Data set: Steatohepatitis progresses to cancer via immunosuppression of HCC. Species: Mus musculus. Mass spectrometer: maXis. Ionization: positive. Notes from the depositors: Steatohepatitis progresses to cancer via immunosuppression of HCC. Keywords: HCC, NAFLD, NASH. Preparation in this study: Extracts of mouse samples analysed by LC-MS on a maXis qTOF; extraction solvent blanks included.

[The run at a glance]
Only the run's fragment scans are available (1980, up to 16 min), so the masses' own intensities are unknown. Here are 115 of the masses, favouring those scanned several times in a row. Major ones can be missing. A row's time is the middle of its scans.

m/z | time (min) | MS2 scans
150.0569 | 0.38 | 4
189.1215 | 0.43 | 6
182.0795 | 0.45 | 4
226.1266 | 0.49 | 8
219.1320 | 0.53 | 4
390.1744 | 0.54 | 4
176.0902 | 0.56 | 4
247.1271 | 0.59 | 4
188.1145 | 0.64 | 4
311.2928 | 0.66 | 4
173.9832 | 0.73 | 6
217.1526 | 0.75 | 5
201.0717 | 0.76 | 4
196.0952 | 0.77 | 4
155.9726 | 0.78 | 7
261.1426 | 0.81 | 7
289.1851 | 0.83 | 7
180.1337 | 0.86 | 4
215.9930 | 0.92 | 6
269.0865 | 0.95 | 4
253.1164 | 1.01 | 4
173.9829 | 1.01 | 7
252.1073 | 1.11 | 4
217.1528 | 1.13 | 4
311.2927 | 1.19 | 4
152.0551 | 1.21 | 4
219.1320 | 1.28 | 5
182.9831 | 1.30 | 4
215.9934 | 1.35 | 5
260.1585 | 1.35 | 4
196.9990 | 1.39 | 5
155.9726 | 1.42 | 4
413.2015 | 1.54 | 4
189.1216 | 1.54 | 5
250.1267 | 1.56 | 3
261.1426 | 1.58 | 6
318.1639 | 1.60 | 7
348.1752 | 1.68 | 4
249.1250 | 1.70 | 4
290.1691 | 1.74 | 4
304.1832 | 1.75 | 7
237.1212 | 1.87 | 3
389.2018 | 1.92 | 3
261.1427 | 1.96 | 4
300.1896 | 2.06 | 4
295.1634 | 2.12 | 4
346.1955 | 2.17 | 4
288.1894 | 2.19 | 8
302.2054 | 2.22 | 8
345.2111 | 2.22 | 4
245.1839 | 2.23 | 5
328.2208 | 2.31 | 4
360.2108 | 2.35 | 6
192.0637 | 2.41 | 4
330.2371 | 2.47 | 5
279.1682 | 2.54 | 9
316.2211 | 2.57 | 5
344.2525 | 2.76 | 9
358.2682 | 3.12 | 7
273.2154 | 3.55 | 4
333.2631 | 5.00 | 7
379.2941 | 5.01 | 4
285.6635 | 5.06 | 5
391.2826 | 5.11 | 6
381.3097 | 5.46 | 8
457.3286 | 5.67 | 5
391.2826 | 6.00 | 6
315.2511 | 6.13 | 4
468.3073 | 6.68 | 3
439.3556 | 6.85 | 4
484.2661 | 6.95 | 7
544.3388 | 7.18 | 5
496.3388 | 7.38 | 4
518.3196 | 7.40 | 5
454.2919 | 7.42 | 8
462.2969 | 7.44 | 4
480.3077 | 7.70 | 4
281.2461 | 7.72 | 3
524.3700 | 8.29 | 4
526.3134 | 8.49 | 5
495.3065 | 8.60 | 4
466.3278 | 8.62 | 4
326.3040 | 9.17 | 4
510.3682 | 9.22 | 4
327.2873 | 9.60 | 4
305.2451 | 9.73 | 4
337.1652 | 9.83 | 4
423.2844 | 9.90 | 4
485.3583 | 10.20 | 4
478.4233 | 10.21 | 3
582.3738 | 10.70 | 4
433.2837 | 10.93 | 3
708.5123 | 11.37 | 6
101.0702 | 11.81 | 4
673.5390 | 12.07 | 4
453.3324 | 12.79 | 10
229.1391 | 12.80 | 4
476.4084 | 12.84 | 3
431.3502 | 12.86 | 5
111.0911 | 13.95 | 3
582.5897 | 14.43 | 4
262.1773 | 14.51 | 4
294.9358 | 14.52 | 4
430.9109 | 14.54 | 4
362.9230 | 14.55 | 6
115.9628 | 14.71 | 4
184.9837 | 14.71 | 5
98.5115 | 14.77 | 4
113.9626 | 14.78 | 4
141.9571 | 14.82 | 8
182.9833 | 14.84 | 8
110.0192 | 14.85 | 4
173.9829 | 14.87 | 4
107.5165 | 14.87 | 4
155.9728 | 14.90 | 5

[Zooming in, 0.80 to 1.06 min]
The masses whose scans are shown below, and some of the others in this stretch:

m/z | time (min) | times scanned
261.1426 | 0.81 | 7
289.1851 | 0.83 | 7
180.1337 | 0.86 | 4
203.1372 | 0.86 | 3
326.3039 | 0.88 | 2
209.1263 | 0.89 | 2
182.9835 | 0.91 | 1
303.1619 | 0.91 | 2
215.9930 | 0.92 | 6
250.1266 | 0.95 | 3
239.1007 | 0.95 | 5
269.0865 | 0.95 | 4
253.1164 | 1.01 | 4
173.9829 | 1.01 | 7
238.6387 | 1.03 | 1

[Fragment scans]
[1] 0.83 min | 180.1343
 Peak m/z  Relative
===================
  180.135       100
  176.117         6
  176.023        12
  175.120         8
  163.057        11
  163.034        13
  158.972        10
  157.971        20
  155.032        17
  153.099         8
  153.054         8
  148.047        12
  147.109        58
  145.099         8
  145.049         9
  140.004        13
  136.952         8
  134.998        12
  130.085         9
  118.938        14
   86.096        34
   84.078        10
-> Precursor loses H2O + NH3 to 145.099. Small ions: 86.096 C5H12N+. Possible markers: 86.096 (leucine or isoleucine immonium).

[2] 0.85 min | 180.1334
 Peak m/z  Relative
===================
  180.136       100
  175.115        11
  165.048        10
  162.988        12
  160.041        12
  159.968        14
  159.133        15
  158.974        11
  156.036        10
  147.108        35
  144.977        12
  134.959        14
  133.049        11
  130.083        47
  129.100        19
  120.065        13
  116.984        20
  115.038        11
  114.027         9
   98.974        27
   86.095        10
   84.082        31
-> Small ions: 86.095 C5H12N+. Possible markers: 86.095 (leucine or isoleucine immonium).

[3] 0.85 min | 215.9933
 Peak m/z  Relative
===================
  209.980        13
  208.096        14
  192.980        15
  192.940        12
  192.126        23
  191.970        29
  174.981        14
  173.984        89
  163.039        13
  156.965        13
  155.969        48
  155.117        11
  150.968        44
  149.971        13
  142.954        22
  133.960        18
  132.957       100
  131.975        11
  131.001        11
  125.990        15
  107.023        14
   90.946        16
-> Likely inorganic or metal-containing ion. This scan alone may not settle the call.

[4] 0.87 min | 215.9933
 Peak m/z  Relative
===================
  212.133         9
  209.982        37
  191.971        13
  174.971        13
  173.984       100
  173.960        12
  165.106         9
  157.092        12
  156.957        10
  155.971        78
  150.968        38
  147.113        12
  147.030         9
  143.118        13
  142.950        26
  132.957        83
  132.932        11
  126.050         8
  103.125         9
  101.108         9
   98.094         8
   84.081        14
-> Likely inorganic or metal-containing ion. This scan alone may not settle the call.

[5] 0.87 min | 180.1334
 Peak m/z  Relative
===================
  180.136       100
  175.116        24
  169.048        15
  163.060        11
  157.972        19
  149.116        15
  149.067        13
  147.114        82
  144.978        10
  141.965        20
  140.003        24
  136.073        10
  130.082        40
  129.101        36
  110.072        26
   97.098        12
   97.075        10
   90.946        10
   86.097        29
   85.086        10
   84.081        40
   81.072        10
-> Small ions: 149.116 C7H17O3+.

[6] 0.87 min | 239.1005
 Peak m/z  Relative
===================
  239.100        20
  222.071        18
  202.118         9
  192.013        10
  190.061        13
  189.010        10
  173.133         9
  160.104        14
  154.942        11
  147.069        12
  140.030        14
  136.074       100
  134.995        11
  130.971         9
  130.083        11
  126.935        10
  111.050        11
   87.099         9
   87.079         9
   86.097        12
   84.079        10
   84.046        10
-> [M+H]+ of C11H14N2O4; a weak lead is Gly-Tyr, NCC(=O)NC(Cc1ccc(O)cc1)C(=O)O or something close to it. Class: Carboxylic acids and derivatives. This scan alone may not settle the call.

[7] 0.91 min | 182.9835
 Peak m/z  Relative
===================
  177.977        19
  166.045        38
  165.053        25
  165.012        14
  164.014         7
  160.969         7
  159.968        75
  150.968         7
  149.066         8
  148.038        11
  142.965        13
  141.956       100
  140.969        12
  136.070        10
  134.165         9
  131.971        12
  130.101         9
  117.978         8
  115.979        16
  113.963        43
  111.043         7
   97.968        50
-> Likely inorganic or metal-containing ion.

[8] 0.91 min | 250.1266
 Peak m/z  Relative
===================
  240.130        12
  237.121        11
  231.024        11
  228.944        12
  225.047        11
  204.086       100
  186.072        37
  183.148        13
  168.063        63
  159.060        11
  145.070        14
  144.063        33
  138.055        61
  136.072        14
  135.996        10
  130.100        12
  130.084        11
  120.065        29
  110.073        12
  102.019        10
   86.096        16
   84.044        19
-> Precursor loses C2H6O to 204.086. C10H20NO6+; most likely C10H19NO6 as [M+H]+. No structure assigned. This scan alone may not settle the call.
Ranked candidates for C10H19NO6 [M+H]+: CCOC1OC(CO)C(O)C(O)C1NC(C)=O, p=17%; COC1OC(CO)C(O)C(OC)C1NC(C)=O, p=16%; other, p=67%

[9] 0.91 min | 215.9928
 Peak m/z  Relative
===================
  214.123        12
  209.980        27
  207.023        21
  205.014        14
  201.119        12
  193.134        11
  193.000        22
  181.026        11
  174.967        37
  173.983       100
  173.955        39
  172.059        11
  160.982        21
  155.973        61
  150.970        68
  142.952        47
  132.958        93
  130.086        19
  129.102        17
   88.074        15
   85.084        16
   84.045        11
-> Likely inorganic or metal-containing ion. This scan alone may not settle the call.

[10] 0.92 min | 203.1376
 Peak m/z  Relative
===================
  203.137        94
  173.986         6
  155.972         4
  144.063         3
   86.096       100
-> C9H19N2O3+; most likely C9H18N2O3 as [M+H]+. No structure assigned. This scan alone may not settle the call.

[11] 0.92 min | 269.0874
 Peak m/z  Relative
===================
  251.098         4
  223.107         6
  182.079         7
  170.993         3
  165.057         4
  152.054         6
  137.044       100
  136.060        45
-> Precursor loses C5H8O4 to 137.044. [M+H]+ of C10H12N4O5; best candidate, uncertain: Inosine, O=c1nc[nH]c2c1ncn2C1OC(CO)C(O)C1O. Class: Purine nucleosides.
Ranked candidates for C10H12N4O5 [M+H]+: Inosine, O=c1nc[nH]c2c1ncn2C1OC(CO)C(O)C1O, p=65%; Allopurinol riboside, OCC1OC(n2ncc3c(O)ncnc32)C(O)C1O, p=15%; other, p=20%

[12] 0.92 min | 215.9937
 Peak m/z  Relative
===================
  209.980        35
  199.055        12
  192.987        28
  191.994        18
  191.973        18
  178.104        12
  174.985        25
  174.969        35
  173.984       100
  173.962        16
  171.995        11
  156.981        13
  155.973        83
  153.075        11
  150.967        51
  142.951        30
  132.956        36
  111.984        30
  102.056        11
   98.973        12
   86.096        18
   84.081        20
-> Likely inorganic or metal-containing ion. This scan alone may not settle the call.

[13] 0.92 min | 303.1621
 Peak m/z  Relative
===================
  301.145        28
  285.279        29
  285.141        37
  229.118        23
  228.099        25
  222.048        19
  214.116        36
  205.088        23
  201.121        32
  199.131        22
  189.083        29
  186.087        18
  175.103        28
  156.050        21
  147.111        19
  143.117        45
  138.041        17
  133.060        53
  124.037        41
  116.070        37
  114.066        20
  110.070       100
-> Small ions: 116.070 C5H10NO2+.

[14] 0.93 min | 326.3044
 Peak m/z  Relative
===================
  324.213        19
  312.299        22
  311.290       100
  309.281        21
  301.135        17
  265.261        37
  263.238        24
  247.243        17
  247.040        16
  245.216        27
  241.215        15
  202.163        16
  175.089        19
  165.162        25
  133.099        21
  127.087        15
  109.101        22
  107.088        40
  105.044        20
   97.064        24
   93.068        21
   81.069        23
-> Ion formula probably C20H40NO2+. Much of the strong signal is not assigned to this ion.

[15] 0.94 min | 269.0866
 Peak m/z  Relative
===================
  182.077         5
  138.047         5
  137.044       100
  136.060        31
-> [M+H]+ of C10H12N4O5: Inosine, O=c1nc[nH]c2c1ncn2C1OC(CO)C(O)C1O.
Ranked candidates for C10H12N4O5 [M+H]+: Inosine, O=c1nc[nH]c2c1ncn2C1OC(CO)C(O)C1O, p=91%; other, p=9%

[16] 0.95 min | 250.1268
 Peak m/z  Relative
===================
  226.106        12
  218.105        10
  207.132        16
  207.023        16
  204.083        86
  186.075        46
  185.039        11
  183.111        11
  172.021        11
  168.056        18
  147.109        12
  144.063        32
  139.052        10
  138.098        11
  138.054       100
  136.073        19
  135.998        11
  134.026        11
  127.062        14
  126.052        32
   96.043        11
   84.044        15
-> Ion formula probably C10H20NO6+.

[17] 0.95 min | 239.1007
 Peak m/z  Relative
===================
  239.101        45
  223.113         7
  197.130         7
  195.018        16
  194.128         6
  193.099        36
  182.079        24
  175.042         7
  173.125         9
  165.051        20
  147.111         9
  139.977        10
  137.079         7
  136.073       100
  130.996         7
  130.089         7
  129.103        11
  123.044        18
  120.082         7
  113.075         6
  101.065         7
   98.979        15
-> [M+H]+ of C11H14N2O4; a weak lead is Gly-Tyr, NCC(=O)NC(Cc1ccc(O)cc1)C(=O)O or something close to it. Class: Carboxylic acids and derivatives.

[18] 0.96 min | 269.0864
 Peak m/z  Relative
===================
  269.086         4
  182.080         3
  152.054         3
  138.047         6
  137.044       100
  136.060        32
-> [M+H]+ of C10H12N4O5: Inosine, O=c1nc[nH]c2c1ncn2C1OC(CO)C(O)C1O. Class: Purine nucleosides.
Ranked candidates for C10H12N4O5 [M+H]+: Inosine, O=c1nc[nH]c2c1ncn2C1OC(CO)C(O)C1O, p=91%; other, p=9%

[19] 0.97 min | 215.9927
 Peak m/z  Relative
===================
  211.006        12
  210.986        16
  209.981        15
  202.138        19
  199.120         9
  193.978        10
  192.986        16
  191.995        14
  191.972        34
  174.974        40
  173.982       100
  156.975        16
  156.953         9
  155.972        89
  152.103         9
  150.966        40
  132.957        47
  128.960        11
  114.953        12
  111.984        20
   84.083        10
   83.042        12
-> Likely inorganic or metal-containing ion.

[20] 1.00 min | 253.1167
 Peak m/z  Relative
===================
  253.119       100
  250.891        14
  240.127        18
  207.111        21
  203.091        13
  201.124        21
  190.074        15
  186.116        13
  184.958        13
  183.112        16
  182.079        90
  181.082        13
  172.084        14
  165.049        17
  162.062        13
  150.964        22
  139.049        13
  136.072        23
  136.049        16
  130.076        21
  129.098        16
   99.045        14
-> Precursor loses CH2O2 to 207.111. Ion formula probably C12H17N2O4+.
Ranked candidates for C12H16N2O4 [M+H]+: CC(N)C(=O)NC(Cc1ccc(O)cc1)C(=O)O, p=21%; H-Beta-Ala-Tyr-OH, NCCC(=O)NC(Cc1ccc(O)cc1)C(=O)O, p=10%; CC(N)C(=O)NC(Cc1cccc(O)c1)C(=O)O, p=5%; other, p=64%

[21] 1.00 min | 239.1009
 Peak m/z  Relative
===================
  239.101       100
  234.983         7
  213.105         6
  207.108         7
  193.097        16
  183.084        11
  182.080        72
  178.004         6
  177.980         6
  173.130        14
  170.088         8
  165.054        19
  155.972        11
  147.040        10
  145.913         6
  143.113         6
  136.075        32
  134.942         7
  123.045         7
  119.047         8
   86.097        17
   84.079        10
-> Precursor loses CH2O2 to 193.097. [M+H]+ of C11H14N2O4; a weak lead is Gly-Tyr, NCC(=O)NC(Cc1ccc(O)cc1)C(=O)O or something close to it. Class: Carboxylic acids and derivatives.

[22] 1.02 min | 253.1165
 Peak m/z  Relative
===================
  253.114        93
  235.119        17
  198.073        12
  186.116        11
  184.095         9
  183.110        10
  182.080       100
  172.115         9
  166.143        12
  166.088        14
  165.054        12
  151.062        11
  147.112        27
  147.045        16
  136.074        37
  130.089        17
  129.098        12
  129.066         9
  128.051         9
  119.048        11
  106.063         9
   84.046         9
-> Ion formula probably C12H17N2O4+.

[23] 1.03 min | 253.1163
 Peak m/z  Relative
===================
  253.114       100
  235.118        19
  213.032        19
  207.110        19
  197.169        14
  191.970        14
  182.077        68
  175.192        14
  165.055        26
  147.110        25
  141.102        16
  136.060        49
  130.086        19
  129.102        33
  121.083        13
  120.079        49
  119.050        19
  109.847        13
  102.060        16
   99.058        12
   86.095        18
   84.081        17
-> Precursor loses CH2O2 to 207.110. Ion formula probably C12H17N2O4+. This scan alone may not settle the call.

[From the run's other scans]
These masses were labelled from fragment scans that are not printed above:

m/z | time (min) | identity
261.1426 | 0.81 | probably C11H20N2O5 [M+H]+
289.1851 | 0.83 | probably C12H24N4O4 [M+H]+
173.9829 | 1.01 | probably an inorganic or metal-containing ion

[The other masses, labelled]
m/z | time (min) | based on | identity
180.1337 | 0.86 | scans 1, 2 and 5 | unlabelled
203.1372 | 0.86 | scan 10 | probably C9H18N2O3 [M+H]+
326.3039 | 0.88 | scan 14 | tentatively C20H40NO2+ (the spectrum may be mixed)
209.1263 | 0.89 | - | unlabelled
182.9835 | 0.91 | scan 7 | probably an inorganic or metal-containing ion
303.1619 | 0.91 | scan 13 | unlabelled
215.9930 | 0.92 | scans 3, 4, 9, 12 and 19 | probably an inorganic or metal-containing ion
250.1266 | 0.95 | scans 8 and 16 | probably C10H19NO6 [M+H]+
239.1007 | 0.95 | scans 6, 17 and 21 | tentatively Gly-Tyr or an isomer, C11H14N2O4 [M+H]+
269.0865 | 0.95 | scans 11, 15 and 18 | Inosine, C10H12N4O5 [M+H]+
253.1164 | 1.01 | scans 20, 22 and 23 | tentatively C12H17N2O4+
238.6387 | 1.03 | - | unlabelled